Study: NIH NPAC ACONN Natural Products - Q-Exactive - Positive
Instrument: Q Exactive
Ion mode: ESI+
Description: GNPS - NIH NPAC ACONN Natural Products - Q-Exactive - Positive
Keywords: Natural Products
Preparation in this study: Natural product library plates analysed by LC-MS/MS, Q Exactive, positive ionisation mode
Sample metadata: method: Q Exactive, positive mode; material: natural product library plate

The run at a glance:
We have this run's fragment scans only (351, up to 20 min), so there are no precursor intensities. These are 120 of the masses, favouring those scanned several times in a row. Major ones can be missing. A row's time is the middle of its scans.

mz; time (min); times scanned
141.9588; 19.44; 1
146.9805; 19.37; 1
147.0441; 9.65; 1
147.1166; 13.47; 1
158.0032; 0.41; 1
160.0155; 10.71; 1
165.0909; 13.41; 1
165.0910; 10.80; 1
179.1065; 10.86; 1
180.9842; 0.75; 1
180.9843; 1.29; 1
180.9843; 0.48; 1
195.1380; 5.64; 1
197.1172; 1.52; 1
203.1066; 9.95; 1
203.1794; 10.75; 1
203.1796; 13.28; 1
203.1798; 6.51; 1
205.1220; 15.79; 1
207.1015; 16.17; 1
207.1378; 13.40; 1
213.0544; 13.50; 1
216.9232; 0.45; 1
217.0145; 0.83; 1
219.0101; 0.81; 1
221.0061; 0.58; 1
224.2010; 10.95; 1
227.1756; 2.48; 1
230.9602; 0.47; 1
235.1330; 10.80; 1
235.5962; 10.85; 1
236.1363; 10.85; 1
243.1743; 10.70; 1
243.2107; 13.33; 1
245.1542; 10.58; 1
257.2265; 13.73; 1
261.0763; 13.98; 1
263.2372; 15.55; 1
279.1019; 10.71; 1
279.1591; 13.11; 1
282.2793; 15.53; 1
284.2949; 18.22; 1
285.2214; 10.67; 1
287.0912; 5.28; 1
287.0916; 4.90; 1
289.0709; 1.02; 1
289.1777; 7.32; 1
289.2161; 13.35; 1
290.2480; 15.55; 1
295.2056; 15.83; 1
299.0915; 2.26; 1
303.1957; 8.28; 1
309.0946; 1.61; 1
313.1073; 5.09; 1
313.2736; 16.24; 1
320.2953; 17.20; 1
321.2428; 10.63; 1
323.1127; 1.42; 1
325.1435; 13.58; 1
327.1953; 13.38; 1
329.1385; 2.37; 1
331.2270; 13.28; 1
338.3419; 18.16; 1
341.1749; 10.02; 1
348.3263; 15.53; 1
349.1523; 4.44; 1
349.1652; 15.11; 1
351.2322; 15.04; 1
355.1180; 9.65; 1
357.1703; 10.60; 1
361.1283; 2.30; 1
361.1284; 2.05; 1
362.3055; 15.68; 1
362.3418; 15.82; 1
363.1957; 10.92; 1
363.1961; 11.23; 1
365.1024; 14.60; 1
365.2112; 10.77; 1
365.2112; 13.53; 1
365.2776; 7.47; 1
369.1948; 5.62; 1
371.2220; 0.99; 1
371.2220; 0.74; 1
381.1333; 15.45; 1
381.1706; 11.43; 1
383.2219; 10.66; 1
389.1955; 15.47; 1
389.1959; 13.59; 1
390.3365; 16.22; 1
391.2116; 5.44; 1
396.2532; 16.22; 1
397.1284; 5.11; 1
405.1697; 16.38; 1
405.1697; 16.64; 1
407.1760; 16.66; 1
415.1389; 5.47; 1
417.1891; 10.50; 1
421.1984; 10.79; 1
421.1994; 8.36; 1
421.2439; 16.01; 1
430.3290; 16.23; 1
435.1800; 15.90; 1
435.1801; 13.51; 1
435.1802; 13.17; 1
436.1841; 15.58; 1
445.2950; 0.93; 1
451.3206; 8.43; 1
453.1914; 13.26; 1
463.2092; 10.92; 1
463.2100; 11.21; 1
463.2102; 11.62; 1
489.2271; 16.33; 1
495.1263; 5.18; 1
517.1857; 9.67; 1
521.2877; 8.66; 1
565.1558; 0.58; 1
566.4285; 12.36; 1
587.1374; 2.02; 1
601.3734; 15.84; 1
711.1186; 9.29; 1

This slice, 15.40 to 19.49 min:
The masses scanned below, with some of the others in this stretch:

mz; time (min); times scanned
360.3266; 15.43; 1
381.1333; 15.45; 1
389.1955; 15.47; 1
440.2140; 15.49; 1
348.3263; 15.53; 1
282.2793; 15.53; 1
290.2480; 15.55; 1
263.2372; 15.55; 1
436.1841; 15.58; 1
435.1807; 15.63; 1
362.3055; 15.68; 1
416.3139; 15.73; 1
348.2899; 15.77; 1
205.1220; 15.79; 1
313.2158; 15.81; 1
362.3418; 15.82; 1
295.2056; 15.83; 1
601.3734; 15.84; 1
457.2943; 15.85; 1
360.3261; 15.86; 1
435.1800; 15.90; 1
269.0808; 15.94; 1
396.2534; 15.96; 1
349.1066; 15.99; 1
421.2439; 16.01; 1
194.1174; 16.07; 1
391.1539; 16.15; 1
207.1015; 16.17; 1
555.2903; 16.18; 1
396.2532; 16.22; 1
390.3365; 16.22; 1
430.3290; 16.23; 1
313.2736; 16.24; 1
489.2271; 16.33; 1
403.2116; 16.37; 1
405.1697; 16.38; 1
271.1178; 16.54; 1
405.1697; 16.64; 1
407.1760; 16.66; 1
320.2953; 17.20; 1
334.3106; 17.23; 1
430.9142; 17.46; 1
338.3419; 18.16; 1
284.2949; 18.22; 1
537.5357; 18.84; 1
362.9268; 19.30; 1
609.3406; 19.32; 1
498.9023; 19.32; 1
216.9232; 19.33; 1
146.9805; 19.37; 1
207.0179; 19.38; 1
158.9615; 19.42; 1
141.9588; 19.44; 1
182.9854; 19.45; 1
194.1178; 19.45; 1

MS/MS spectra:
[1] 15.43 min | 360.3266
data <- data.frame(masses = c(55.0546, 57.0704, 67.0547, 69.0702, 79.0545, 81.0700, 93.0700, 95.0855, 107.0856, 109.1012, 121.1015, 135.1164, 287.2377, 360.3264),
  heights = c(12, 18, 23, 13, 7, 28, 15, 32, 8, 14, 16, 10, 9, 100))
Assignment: C24H42NO+; most likely C24H41NO as [M+H]+. No structure assigned. (p = 0.92).
Peak assignments:
360.3264: C24H42NO+ precursor
287.2377: C20H31O+ loss of C4H11N
135.1164: C10H15+
121.1015: C9H13+
109.1012: C8H13+
107.0856: C8H11+
95.0855: C7H11+
93.0700: C7H9+
81.0700: C6H9+
79.0545: C6H7+
69.0702: C5H9+
67.0547: C5H7+
57.0704: C4H9+
55.0546: C4H7+

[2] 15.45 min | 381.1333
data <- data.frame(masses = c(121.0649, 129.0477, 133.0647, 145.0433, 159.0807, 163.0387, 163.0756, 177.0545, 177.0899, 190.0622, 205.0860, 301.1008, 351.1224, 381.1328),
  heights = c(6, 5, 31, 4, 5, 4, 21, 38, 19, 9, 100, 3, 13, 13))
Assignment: Ion formula probably C22H21O6+. (p = 0.56).
Peak assignments:
381.1328: C22H21O6+ precursor
351.1224: C21H19O5+ loss of CH2O
205.0860: C12H13O3+ loss of C10H8O3
177.0545: C10H9O3+
163.0756: C10H11O2+
163.0387: C9H7O3+
159.0807: C11H11O+
133.0647: C9H9O+
121.0649: C8H9O+

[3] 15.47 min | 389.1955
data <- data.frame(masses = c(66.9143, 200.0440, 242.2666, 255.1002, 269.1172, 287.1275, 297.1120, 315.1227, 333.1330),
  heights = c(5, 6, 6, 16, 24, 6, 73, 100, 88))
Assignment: Neutral formula C22H28O6 ([M+H]+); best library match 5,7-dihydroxy-4-(1-hydroxypropyl)-6-(3-methylbut-2-en-1-yl)-8-(3-methylbutanoyl)-2H-chromen-2-one, SMILES CCC(O)c1cc(=O)oc2c(C(=O)CC(C)C)c(O)c(CC=C(C)C)c(O)c12.
Peak assignments:
333.1330: C18H21O6+ loss of C4H8
315.1227: C18H19O5+ loss of C4H10O
287.1275: C17H19O4+ loss of C5H10O2
269.1172: C17H17O3+ loss of C5H12O3

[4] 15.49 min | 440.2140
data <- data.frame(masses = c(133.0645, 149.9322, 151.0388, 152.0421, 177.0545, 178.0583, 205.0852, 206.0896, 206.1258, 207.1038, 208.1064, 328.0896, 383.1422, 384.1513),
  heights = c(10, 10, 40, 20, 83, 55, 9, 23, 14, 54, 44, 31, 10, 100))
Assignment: Mass differences fit C4H8 to 384.1513. Low-mass fragments fit 133.0645 C9H9O+. No confident formula. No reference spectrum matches.

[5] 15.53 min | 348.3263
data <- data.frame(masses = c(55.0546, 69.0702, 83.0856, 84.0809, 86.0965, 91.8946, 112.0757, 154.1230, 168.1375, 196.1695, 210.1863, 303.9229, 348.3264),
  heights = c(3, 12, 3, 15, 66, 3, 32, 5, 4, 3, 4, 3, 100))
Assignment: The ion is C23H42NO+. (p = 1.00). Class: Piperidines.
Peak assignments:
348.3264: C23H42NO+ precursor
210.1863: C13H24NO+ loss of C10H18
196.1695: C12H22NO+ loss of C11H20
168.1375: C10H18NO+ loss of C13H24
154.1230: C9H16NO+ loss of C14H26
112.0757: C6H10NO+
86.0965: C5H12N+
84.0809: C5H10N+
83.0856: C6H11+
69.0702: C5H9+
55.0546: C4H7+

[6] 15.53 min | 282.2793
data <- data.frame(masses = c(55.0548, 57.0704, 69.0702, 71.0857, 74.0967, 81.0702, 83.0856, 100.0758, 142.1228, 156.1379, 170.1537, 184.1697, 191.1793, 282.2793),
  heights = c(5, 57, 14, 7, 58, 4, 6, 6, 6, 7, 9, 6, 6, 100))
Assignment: The ion is C18H36NO+. (p = 0.99). Class: Fatty Acyls.
Peak assignments:
282.2793: C18H36NO+ precursor
184.1697: C11H22NO+ loss of C7H14
170.1537: C10H20NO+ loss of C8H16
156.1379: C9H18NO+ loss of C9H18
142.1228: C8H16NO+ loss of C10H20
100.0758: C5H10NO+ loss of C13H26
83.0856: C6H11+ loss of C12H25NO
81.0702: C6H9+
74.0967: C4H12N+
71.0857: C5H11+
69.0702: C5H9+
57.0704: C4H9+
55.0548: C4H7+

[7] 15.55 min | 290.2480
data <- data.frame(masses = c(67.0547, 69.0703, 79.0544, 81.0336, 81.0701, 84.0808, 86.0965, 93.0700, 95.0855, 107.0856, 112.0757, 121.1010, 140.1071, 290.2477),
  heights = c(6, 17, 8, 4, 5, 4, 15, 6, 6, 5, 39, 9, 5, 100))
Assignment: A weak lead: FA 14:3 amide of piperidine, C19H31NO, [M+H]+. (p = 0.58).
Peak assignments:
290.2477: C19H32NO+ precursor
140.1071: C8H14NO+ loss of C11H18
121.1010: C9H13+ loss of C10H19NO
112.0757: C6H10NO+ loss of C13H22
107.0856: C8H11+ loss of C11H21NO
95.0855: C7H11+ loss of C12H21NO
93.0700: C7H9+ loss of C12H23NO
86.0965: C5H12N+
84.0808: C5H10N+
81.0701: C6H9+
81.0336: C5H5O+
79.0544: C6H7+
69.0703: C5H9+
67.0547: C5H7+

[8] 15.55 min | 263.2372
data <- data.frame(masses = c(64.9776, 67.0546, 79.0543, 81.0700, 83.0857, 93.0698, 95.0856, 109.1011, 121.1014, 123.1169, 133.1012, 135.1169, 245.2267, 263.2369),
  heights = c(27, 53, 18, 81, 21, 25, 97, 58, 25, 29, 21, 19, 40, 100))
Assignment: The ion is C18H31O+. (p = 1.00). Class: Fatty Acyls.
Peak assignments:
263.2369: C18H31O+ precursor
245.2267: C18H29+ loss of H2O
135.1169: C10H15+ loss of C8H16O
133.1012: C10H13+ loss of C8H18O
123.1169: C9H15+ loss of C9H16O
121.1014: C9H13+ loss of C9H18O
109.1011: C8H13+ loss of C10H18O
95.0856: C7H11+ loss of C11H20O
93.0698: C7H9+ loss of C11H22O
83.0857: C6H11+ loss of C12H20O
81.0700: C6H9+ loss of C12H22O
79.0543: C6H7+ loss of C12H24O
67.0546: C5H7+ loss of C13H24O

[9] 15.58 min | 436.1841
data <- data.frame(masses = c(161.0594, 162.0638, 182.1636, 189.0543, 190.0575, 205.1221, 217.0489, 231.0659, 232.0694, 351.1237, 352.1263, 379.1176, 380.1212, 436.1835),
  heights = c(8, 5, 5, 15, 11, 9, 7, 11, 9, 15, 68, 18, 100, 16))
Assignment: The ion is C26H27O6+. The selected precursor is its M+1 isotope peak.

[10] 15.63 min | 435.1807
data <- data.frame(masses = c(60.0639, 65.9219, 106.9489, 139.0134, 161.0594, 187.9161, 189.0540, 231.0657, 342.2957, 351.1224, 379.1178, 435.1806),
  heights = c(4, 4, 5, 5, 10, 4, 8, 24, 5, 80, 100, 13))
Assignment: The ion is C26H27O6+. (p = 0.99).
Peak assignments:
435.1806: C26H27O6+ precursor
379.1178: C22H19O6+ loss of C4H8
351.1224: C21H19O5+ loss of C5H8O
231.0657: C13H11O4+
189.0540: C11H9O3+
161.0594: C10H9O2+
Candidates for C26H26O6 [M+H]+, with the chance of each:
Lonchocarpic acid, COc1c2c(c(CC=C(C)C)c3oc(=O)c(-c4ccc(O)cc4)c(O)c13)OC(C)(C)C=C2 (0.09)
Scandenin, COc1c(CC=C(C)C)c2c(c3oc(=O)c(-c4ccc(O)cc4)c(O)c13)C=CC(C)(C)O2 (0.05)
COc1ccc(-c2c(O)c3c(O)c(CC=C(C)C)c4c(c3oc2=O)C=CC(C)(C)O4)cc1 (in silico) (0.03)
not listed (0.83)

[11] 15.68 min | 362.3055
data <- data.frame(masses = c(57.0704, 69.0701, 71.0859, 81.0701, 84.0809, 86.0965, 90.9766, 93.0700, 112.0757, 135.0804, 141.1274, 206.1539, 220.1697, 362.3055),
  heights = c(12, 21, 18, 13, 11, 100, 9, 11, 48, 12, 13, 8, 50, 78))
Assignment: The ion is C23H40NO2+. (p = 0.94).
Peak assignments:
362.3055: C23H40NO2+ precursor
220.1697: C14H22NO+ loss of C9H18O
206.1539: C13H20NO+ loss of C10H20O
141.1274: C9H17O+
135.0804: C9H11O+
112.0757: C6H10NO+
93.0700: C7H9+
86.0965: C5H12N+
84.0809: C5H10N+
81.0701: C6H9+
71.0859: C5H11+
69.0701: C5H9+
57.0704: C4H9+

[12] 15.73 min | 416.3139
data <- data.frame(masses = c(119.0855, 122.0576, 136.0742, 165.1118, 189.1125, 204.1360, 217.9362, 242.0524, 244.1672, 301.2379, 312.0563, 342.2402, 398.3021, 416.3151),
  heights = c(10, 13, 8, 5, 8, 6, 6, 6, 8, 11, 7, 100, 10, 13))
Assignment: Ion formula probably C24H43NNaO3+. Another ion of the same compound would help confirm this. (p = 0.58).
Peak assignments:
416.3151: C24H43NNaO3+ precursor
398.3021: C24H41NNaO2+ loss of H2O
342.2402: C20H33NNaO2+ loss of C4H10O
244.1672: C14H23NNaO+ loss of C10H20O2
204.1360: C11H19NNaO+
136.0742: C6H11NNaO+
122.0576: C5H9NNaO+
119.0855: C9H11+

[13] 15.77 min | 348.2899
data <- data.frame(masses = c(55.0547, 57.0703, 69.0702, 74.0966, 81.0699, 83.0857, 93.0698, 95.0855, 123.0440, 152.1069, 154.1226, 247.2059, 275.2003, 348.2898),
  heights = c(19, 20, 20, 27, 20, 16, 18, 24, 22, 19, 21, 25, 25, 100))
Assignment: The ion is C22H38NO2+. (p = 0.97).
Peak assignments:
348.2898: C22H38NO2+ precursor
275.2003: C18H27O2+ loss of C4H11N
247.2059: C17H27O+ loss of C5H11NO
154.1226: C9H16NO+ loss of C13H22O
152.1069: C9H14NO+ loss of C13H24O
123.0440: C7H7O2+
95.0855: C7H11+
93.0698: C7H9+
83.0857: C6H11+
81.0699: C6H9+
74.0966: C4H12N+
69.0702: C5H9+
57.0703: C4H9+
55.0547: C4H7+

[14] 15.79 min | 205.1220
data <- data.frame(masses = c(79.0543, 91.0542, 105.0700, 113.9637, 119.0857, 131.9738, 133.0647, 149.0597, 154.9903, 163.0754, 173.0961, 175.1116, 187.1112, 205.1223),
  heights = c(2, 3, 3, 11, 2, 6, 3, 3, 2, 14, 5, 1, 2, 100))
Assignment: The ion is C13H17O2+. (p = 0.93).
Peak assignments:
205.1223: C13H17O2+ precursor
187.1112: C13H15O+ loss of H2O
175.1116: C12H15O+ loss of CH2O
173.0961: C12H13O+ loss of CH4O
163.0754: C10H11O2+ loss of C3H6
149.0597: C9H9O2+ loss of C4H8
133.0647: C9H9O+ loss of C4H8O
119.0857: C9H11+ loss of C4H6O2
105.0700: C8H9+ loss of C5H8O2
91.0542: C7H7+ loss of C6H10O2
79.0543: C6H7+ loss of C7H10O2

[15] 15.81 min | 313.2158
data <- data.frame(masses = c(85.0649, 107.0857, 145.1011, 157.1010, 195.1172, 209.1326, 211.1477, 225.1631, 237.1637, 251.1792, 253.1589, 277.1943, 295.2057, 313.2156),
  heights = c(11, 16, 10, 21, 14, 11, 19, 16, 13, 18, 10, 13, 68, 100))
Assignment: The ion is C21H29O2+. (p = 1.00).
Peak assignments:
313.2156: C21H29O2+ precursor
295.2057: C21H27O+ loss of H2O
277.1943: C21H25+ loss of 2 H2O
253.1589: C18H21O+ loss of C3H8O
251.1792: C19H23+ loss of C2H6O2
237.1637: C18H21+ loss of C3H8O2
225.1631: C17H21+ loss of C4H8O2
211.1477: C16H19+ loss of C5H10O2
209.1326: C16H17+ loss of C5H12O2
195.1172: C15H15+ loss of C6H14O2
157.1010: C12H13+ loss of C9H16O2
145.1011: C11H13+ loss of C10H16O2
107.0857: C8H11+
85.0649: C5H9O+

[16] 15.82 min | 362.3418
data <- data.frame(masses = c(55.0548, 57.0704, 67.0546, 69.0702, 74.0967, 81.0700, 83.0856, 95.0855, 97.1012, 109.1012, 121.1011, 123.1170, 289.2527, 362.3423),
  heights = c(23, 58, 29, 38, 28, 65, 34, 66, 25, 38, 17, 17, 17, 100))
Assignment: C24H44NO+; most likely C24H43NO as [M+H]+. No structure assigned. (p = 0.92). Class: Fatty Acyls.
Peak assignments:
362.3423: C24H44NO+ precursor
289.2527: C20H33O+ loss of C4H11N
123.1170: C9H15+
121.1011: C9H13+
109.1012: C8H13+
97.1012: C7H13+
95.0855: C7H11+
83.0856: C6H11+
81.0700: C6H9+
74.0967: C4H12N+
69.0702: C5H9+
67.0546: C5H7+
57.0704: C4H9+
55.0548: C4H7+

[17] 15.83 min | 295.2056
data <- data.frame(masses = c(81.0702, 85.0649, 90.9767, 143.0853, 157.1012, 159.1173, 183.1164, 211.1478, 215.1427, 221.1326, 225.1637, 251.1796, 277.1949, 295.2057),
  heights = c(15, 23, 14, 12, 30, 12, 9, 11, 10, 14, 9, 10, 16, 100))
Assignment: The ion is C21H27O+. (p = 0.99). Class: Steroids and steroid derivatives.
Peak assignments:
295.2057: C21H27O+ precursor
277.1949: C21H25+ loss of H2O
251.1796: C19H23+ loss of C2H4O
225.1637: C17H21+ loss of C4H6O
221.1326: C17H17+ loss of C4H10O
215.1427: C15H19O+ loss of C6H8
211.1478: C16H19+ loss of C5H8O
183.1164: C14H15+ loss of C7H12O
159.1173: C12H15+ loss of C9H12O
157.1012: C12H13+ loss of C9H14O
143.0853: C11H11+ loss of C10H16O
85.0649: C5H9O+
81.0702: C6H9+

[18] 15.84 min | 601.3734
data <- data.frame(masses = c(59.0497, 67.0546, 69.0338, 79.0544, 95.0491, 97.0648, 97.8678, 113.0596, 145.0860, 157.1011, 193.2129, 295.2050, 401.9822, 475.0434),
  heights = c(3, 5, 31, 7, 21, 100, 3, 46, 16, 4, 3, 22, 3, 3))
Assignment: Ion formula probably C35H53O8+. (p = 0.72). Class: Steroids and steroid derivatives.
Peak assignments:
295.2050: C21H27O+
157.1011: C12H13+
145.0860: C7H13O3+
113.0596: C6H9O2+
97.0648: C6H9O+
95.0491: C6H7O+
79.0544: C6H7+
69.0338: C4H5O+
67.0546: C5H7+

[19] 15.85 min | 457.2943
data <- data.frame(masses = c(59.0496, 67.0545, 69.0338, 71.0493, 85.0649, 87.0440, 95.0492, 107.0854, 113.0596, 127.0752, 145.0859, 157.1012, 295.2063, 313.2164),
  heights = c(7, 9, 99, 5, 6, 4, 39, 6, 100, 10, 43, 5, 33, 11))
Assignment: The ion is C28H41O5+. (p = 0.92). Class: Steroids and steroid derivatives.
Peak assignments:
313.2164: C21H29O2+ loss of C7H12O3
295.2063: C21H27O+ loss of C7H14O4
157.1012: C12H13+
145.0859: C7H13O3+
127.0752: C7H11O2+
113.0596: C6H9O2+
107.0854: C8H11+
95.0492: C6H7O+
85.0649: C5H9O+
71.0493: C4H7O+
69.0338: C4H5O+
67.0545: C5H7+
59.0496: C3H7O+

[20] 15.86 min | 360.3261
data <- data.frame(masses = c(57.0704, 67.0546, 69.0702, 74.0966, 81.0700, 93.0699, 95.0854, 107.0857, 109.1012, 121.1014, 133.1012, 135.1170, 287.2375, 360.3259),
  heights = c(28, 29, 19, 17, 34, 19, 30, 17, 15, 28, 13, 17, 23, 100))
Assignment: C24H42NO+; most likely C24H41NO as [M+H]+. No structure assigned. (p = 0.91).
Peak assignments:
360.3259: C24H42NO+ precursor
287.2375: C20H31O+ loss of C4H11N
135.1170: C10H15+
133.1012: C10H13+
121.1014: C9H13+
109.1012: C8H13+
107.0857: C8H11+
95.0854: C7H11+
93.0699: C7H9+
81.0700: C6H9+
74.0966: C4H12N+
69.0702: C5H9+
67.0546: C5H7+
57.0704: C4H9+

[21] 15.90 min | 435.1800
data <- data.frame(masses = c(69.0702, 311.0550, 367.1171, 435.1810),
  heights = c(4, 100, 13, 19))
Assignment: Ion formula probably C26H27O6+. (p = 0.72).
Peak assignments:
435.1810: C26H27O6+ precursor
367.1171: C21H19O6+ loss of C5H8
311.0550: C17H11O6+ loss of C9H16
69.0702: C5H9+
Candidates for C26H26O6 [M+H]+, with the chance of each:
COc1c(O)cc2oc3cc4occc4c(O)c3c(=O)c2c1CC=C(C)CCC=C(C)C (0.20)
not listed (0.80)

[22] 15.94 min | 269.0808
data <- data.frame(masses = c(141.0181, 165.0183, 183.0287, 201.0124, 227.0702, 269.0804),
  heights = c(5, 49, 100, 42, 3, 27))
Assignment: Ion formula probably C16H13O4+. Some main peaks are unassigned, so the spectrum may be mixed.

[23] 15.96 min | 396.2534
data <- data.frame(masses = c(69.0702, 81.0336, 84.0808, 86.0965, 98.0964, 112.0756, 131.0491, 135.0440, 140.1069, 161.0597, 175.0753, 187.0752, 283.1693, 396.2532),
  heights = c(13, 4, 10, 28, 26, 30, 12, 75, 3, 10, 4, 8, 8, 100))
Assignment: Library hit: Piperchabamide c; C25H33NO3; [M+H]+; N1(C(=O)C=CC=CCCCCCCC=Cc2ccc3c(c2)OCO3)CCCCC1. Chain, branch and double-bond positions are not determined.
Peak assignments:
396.2532: C25H34NO3+ precursor
187.0752: C12H11O2+
175.0753: C11H11O2+
161.0597: C10H9O2+
140.1069: C8H14NO+
135.0440: C8H7O2+
131.0491: C9H7O+
112.0756: C6H10NO+
98.0964: C6H12N+
86.0965: C5H12N+
84.0808: C5H10N+
81.0336: C5H5O+
69.0702: C5H9+

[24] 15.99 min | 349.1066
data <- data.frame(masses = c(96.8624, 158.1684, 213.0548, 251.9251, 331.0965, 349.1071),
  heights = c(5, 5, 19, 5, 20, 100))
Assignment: Mass differences fit H2O to 331.0965. Ranked ion formulas (unconfirmed): C21H17O5+ 0.73. Under C21H17O5+: peaks explained: 331.0965 C21H15O4+, 213.0548 C13H9O3+. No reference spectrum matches.

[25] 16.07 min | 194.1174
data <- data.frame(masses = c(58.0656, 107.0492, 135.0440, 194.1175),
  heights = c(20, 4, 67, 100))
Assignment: [M]+ of C11H16NO2; best candidate, uncertain: (4-carboxyphenyl)methyl-trimethylazanium, C[N+](C)(C)Cc1ccc(C(=O)O)cc1. (p = 0.58).
Peak assignments:
194.1175: C11H16NO2+ precursor
135.0440: C8H7O2+ loss of C3H9N
107.0492: C7H7O+ loss of C4H9NO
58.0656: C3H8N+ loss of C8H8O2
Candidates for C11H16NO2 [M]+, with the chance of each:
(4-carboxyphenyl)methyl-trimethylazanium, C[N+](C)(C)Cc1ccc(C(=O)O)cc1 (0.58)
(3-carboxyphenyl)methyl-trimethylazanium, C[N+](C)(C)Cc1cccc(C(=O)O)c1 (0.06)
not listed (0.36)

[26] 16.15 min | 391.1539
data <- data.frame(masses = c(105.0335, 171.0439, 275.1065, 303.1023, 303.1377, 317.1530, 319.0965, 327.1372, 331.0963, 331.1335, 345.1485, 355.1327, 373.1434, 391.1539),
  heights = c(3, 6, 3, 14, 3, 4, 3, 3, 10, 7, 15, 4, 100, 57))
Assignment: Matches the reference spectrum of Mesuagin. Formula C24H22O5, ion [M+H]+, structure CC(C)C(=O)c1c2c(c3oc(=O)cc(-c4ccccc4)c3c1O)C=CC(C)(C)O2. Compound class: Phenylpropanoids and polyketides > Neoflavonoids.
Peak assignments:
391.1539: C24H23O5+ precursor
373.1434: C24H21O4+ loss of H2O
355.1327: C24H19O3+ loss of 2 H2O
345.1485: C23H21O3+ loss of CH2O2
331.1335: C22H19O3+ loss of C2H4O2
331.0963: C21H15O4+ loss of C3H8O
327.1372: C23H19O2+ loss of CH2O2 + H2O
319.0965: C20H15O4+ from *c1c2c(c3oc(=O)cc(-c4ccccc4)c3c1O)C=CC(C)(C)O2
317.1530: C22H21O2+ loss of C2H2O3
303.1377: C21H19O2+ loss of C3H4O3
303.1023: C20H15O3+ loss of C4H8O2
275.1065: C19H15O2+ loss of C5H8O3
171.0439: C11H7O2+
105.0335: C7H5O+ benzoyl

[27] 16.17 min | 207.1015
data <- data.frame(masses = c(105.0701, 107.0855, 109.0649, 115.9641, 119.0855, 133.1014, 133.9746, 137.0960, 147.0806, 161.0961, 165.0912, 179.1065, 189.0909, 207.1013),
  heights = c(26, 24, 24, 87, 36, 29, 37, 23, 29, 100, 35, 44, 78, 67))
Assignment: The ion is C12H15O3+. (p = 0.99).
Peak assignments:
207.1013: C12H15O3+ precursor
189.0909: C12H13O2+ loss of H2O
179.1065: C11H15O2+ loss of CO
165.0912: C10H13O2+ loss of C2H2O
161.0961: C11H13O+ loss of CH2O2
147.0806: C10H11O+ loss of C2H4O2
137.0960: C9H13O+ loss of C3H2O2
133.1014: C10H13+ loss of C2H2O3
119.0855: C9H11+ loss of C3H4O3
109.0649: C7H9O+ loss of C5H6O2
107.0855: C8H11+ loss of C4H4O3
105.0701: C8H9+ loss of C4H6O3

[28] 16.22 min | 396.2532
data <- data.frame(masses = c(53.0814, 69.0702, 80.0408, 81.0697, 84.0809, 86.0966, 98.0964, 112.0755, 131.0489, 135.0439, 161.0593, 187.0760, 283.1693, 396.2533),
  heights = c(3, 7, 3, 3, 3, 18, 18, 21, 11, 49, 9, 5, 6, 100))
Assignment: Formula C25H33NO3, ion [M+H]+. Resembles Piperchabamide c (C(=CC=CC(=O)N1CCCCC1)CCCCCCC=Cc1ccc2c(c1)OCO2) but not peak for peak; possibly an isomer. Chain, branch and double-bond positions are not determined.
Peak assignments:
396.2533: C25H34NO3+ precursor
187.0760: C12H11O2+
161.0593: C10H9O2+
135.0439: C8H7O2+
131.0489: C9H7O+
112.0755: C6H10NO+
98.0964: C6H12N+
86.0966: C5H12N+
84.0809: C5H10N+
81.0697: C6H9+
69.0702: C5H9+

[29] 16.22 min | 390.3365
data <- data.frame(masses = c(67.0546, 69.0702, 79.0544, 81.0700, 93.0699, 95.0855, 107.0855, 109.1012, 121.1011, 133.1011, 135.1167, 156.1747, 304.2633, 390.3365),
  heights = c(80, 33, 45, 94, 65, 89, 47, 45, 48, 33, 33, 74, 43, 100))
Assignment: Ion formula probably C25H44NO2+. Another ion of the same compound would help confirm this. (p = 0.84).
Peak assignments:
390.3365: C25H44NO2+ precursor
304.2633: C20H34NO+ loss of C5H10O
156.1747: C10H22N+
135.1167: C10H15+
133.1011: C10H13+
121.1011: C9H13+
109.1012: C8H13+
107.0855: C8H11+
95.0855: C7H11+
93.0699: C7H9+
81.0700: C6H9+
79.0544: C6H7+
69.0702: C5H9+
67.0546: C5H7+

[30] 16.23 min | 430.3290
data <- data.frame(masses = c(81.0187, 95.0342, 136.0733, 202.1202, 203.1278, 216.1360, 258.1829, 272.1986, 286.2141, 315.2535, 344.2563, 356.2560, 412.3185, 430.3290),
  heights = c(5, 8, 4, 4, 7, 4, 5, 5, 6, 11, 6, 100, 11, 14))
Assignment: Mass differences fit H2O to 412.3185. Ranked ion formulas (unconfirmed): C25H45NNaO3+ 0.15. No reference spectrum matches.

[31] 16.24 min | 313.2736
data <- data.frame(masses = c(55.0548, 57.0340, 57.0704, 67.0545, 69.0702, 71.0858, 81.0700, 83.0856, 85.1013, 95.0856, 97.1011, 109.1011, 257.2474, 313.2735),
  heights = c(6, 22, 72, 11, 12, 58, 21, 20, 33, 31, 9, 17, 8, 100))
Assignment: The ion is C19H37O3+. (p = 1.00). Class: Glycerolipids.
Peak assignments:
313.2735: C19H37O3+ precursor
257.2474: C16H33O2+ loss of C3H4O
109.1011: C8H13+
97.1011: C7H13+
95.0856: C7H11+
85.1013: C6H13+
83.0856: C6H11+
81.0700: C6H9+
71.0858: C5H11+
69.0702: C5H9+
67.0545: C5H7+
57.0704: C4H9+
57.0340: C3H5O+
55.0548: C4H7+

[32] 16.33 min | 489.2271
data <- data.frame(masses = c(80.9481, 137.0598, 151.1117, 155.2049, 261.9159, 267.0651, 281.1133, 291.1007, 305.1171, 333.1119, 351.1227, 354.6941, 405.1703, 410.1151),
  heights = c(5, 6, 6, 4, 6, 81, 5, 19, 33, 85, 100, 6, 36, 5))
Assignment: Ranked ion formulas (unconfirmed): C30H33O6+ 0.79. Under C30H33O6+: fragments: 405.1703 C25H25O5+, 351.1227 C21H19O5+, 333.1119 C21H17O4+, 305.1171 C20H17O3+, 291.1007 C19H15O3+, 267.0651 C16H11O4+, 151.1117 C10H15O+, 137.0598 C8H9O2+. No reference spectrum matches.

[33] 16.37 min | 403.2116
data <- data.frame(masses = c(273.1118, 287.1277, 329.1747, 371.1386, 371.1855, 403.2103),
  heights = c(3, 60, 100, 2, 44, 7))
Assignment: [M+H]+ of C23H30O6; best candidate, uncertain: CCCC(CC(=O)OC)c1c2c(c(O)c3c1OC(C)C(C)C3=O)C=CC(C)(C)O2. (p = 0.54). Class: Benzopyrans.
Peak assignments:
403.2103: C23H31O6+ precursor
371.1855: C22H27O5+ loss of CH4O
329.1747: C20H25O4+ loss of C3H6O2
287.1277: C17H19O4+ loss of C6H12O2
Candidates for C23H30O6 [M+H]+, with the chance of each:
CCCC(CC(=O)OC)c1c2c(c(O)c3c1OC(C)C(C)C3=O)C=CC(C)(C)O2 (0.54)
CCCC(CC(=O)OC)c1c(O)c2c(c3c1OC(C)(C)C=C3)OC(C)C(C)C2=O (0.27)
not listed (0.19)

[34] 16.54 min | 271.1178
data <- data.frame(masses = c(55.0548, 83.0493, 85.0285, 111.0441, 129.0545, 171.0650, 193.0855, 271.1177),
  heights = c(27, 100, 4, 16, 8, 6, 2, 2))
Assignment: The ion is C13H19O6+. (p = 1.00).
Peak assignments:
271.1177: C13H19O6+ precursor
171.0650: C8H11O4+ loss of C5H8O2
129.0545: C6H9O3+ loss of C7H10O3
111.0441: C6H7O2+ loss of C7H12O4
85.0285: C4H5O2+ loss of C9H14O4
83.0493: C5H7O+ loss of C8H12O5
55.0548: C4H7+

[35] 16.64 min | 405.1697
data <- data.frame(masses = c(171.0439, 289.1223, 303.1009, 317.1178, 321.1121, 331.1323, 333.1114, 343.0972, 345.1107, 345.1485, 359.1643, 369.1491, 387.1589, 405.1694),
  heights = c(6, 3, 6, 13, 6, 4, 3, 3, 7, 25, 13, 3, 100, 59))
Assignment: Ion formula probably C25H25O5+. (p = 0.63).
Peak assignments:
405.1694: C25H25O5+ precursor
387.1589: C25H23O4+ loss of H2O
359.1643: C24H23O3+ loss of CH2O2
345.1485: C23H21O3+ loss of C2H4O2
321.1121: C20H17O4+ loss of C5H8O
317.1178: C21H17O3+ loss of C4H8O2
303.1009: C20H15O3+ loss of C5H10O2
171.0439: C11H7O2+

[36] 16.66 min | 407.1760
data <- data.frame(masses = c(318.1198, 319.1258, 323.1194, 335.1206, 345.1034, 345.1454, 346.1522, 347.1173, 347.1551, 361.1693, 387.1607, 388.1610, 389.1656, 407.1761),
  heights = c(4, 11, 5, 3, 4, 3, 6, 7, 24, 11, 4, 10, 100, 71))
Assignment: Mass differences fit H2O to 389.1656, CH2O2 to 361.1693, C2H4O2 to 347.1551. No confident formula. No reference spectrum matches.

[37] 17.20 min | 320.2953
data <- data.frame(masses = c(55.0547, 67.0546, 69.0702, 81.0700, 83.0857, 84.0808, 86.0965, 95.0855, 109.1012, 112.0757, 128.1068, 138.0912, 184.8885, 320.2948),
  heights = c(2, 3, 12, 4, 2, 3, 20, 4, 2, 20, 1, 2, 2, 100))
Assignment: A weak lead: FA 16:2 amide of piperidine, C21H37NO, [M+H]+. (p = 0.82).
Peak assignments:
320.2948: C21H38NO+ precursor
138.0912: C8H12NO+ loss of C13H26
128.1068: C7H14NO+ loss of C14H24
112.0757: C6H10NO+
109.1012: C8H13+
95.0855: C7H11+
86.0965: C5H12N+
84.0808: C5H10N+
83.0857: C6H11+
81.0700: C6H9+
69.0702: C5H9+
67.0546: C5H7+
55.0547: C4H7+

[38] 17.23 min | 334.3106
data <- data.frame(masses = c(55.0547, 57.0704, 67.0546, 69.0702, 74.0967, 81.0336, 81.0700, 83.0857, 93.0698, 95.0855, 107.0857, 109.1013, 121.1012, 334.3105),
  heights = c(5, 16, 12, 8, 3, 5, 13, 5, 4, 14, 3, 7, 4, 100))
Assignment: The ion is C22H40NO+. (p = 1.00). Class: Fatty Acyls.
Peak assignments:
334.3105: C22H40NO+ precursor
121.1012: C9H13+
109.1013: C8H13+
107.0857: C8H11+
95.0855: C7H11+
93.0698: C7H9+
83.0857: C6H11+
81.0700: C6H9+
81.0336: C5H5O+
74.0967: C4H12N+
69.0702: C5H9+
67.0546: C5H7+
57.0704: C4H9+
55.0547: C4H7+

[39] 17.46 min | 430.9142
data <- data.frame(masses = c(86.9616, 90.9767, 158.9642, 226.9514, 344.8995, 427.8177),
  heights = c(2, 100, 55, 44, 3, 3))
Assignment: Likely salt cluster ion. (p = 0.84)

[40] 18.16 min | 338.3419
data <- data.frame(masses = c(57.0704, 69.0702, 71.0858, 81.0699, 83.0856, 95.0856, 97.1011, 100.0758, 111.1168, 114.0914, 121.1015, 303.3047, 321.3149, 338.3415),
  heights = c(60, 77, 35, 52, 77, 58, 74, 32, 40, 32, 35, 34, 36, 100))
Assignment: C22H43NO, seen as [M+H]+: FA 22:1 amide. Class: fatty acid amide.
Peak assignments:
338.3415: C22H44NO+ precursor
321.3149: C22H41O+ loss of NH3
303.3047: C22H39+ loss of H2O + NH3
121.1015: C9H13+
114.0914: C6H12NO+
111.1168: C8H15+
100.0758: C5H10NO+
97.1011: C7H13+
95.0856: C7H11+
83.0856: C6H11+
81.0699: C6H9+
71.0858: C5H11+
69.0702: C5H9+
57.0704: C4H9+

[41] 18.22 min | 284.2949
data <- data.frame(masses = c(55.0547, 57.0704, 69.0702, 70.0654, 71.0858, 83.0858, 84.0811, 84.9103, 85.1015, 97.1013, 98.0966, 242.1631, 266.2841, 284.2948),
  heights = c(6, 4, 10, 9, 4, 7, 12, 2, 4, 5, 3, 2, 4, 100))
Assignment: C18H38NO+; most likely C18H37NO as [M+H]+. No structure assigned. (p = 0.89).
Peak assignments:
284.2948: C18H38NO+ precursor
266.2841: C18H36N+ loss of H2O
98.0966: C6H12N+ loss of C12H26O
97.1013: C7H13+ loss of C11H25NO
85.1015: C6H13+ loss of C12H25NO
84.0811: C5H10N+
83.0858: C6H11+
71.0858: C5H11+
70.0654: C4H8N+
69.0702: C5H9+
57.0704: C4H9+
55.0547: C4H7+
Candidates for C18H37NO [M+H]+, with the chance of each:
N-octadecylidenehydroxylamine, CCCCCCCCCCCCCCCCCC=NO (0.18)
not listed (0.82)

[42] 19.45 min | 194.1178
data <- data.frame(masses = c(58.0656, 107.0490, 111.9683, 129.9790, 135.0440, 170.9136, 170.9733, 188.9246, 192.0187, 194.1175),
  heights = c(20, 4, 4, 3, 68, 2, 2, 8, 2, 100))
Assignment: [M]+ of C11H16NO2; best candidate, uncertain: (4-carboxyphenyl)methyl-trimethylazanium, C[N+](C)(C)Cc1ccc(C(=O)O)cc1. (p = 0.57).
Peak assignments:
194.1175: C11H16NO2+ precursor
135.0440: C8H7O2+ loss of C3H9N
107.0490: C7H7O+ loss of C4H9NO
58.0656: C3H8N+ loss of C8H8O2
Candidates for C11H16NO2 [M]+, with the chance of each:
(4-carboxyphenyl)methyl-trimethylazanium, C[N+](C)(C)Cc1ccc(C(=O)O)cc1 (0.57)
(3-carboxyphenyl)methyl-trimethylazanium, C[N+](C)(C)Cc1cccc(C(=O)O)c1 (0.06)
not listed (0.37)

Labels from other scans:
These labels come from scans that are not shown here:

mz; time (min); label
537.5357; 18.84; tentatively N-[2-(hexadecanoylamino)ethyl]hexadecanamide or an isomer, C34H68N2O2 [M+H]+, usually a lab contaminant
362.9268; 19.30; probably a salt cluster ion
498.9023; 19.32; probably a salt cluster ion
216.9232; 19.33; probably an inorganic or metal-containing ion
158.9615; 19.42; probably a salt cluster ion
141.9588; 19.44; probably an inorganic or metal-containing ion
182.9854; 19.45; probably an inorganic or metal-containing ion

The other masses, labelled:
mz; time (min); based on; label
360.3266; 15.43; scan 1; probably C24H41NO [M+H]+
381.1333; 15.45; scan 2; tentatively C22H21O6+
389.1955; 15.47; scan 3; putatively 5,7-dihydroxy-4-(1-hydroxypropyl)-6-(3-methylbut-2-en-1-yl)-8-(3-methylbutanoyl)-2H-chromen-2-one, C22H28O6 [M+H]+
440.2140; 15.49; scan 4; unlabelled
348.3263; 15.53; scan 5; C23H42NO+
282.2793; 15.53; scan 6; C18H36NO+
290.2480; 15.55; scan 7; tentatively FA 14:3 amide of piperidine, C19H31NO [M+H]+
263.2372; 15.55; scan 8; C18H31O+
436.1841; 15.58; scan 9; perhaps an isotope peak of C26H27O6+
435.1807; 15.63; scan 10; C26H27O6+
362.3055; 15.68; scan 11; C23H40NO2+
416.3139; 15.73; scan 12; tentatively C24H43NNaO3+
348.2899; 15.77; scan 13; C22H38NO2+
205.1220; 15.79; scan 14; C13H17O2+
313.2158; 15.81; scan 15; C21H29O2+
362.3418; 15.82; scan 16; probably C24H43NO [M+H]+
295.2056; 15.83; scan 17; C21H27O+
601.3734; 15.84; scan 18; tentatively C35H53O8+
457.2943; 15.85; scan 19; C28H41O5+
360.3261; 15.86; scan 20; probably C24H41NO [M+H]+
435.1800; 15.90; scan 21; tentatively C26H27O6+
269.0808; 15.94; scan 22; tentatively C16H13O4+ (the spectrum may be mixed)
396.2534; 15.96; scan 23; putatively Piperchabamide c or an isomer, C25H33NO3 [M+H]+
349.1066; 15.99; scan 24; unlabelled
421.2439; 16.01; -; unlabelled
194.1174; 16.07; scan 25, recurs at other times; tentatively (4-carboxyphenyl)methyl-trimethylazanium, C11H16NO2 [M]+, usually a lab contaminant (perhaps background, or a peak's tail)
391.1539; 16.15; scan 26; putatively Mesuagin, C24H22O5 [M+H]+
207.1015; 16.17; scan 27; C12H15O3+
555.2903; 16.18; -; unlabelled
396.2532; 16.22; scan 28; tentatively Piperchabamide c or an isomer, C25H33NO3 [M+H]+
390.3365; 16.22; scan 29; tentatively C25H44NO2+
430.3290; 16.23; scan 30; unlabelled
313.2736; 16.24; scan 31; C19H37O3+
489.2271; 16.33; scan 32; unlabelled
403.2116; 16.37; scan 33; tentatively CCCC(CC(=O)OC)c1c2c(c(O)c3c1OC(C)C(C)C3=O)C=CC(C)(C)O2, C23H30O6 [M+H]+
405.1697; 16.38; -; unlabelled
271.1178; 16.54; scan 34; C13H19O6+
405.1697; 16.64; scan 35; tentatively C25H25O5+
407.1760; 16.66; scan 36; unlabelled
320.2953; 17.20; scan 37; tentatively FA 16:2 amide of piperidine, C21H37NO [M+H]+
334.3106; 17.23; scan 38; C22H40NO+
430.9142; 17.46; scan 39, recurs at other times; probably a salt cluster ion (perhaps background, or a peak's tail)
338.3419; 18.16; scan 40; putatively FA 22:1 amide, C22H43NO [M+H]+, usually a lab contaminant
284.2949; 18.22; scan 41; probably C18H37NO [M+H]+
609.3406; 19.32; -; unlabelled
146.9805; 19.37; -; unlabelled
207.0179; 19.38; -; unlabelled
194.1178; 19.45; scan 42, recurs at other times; tentatively (4-carboxyphenyl)methyl-trimethylazanium, C11H16NO2 [M]+, usually a lab contaminant (perhaps background, or a peak's tail)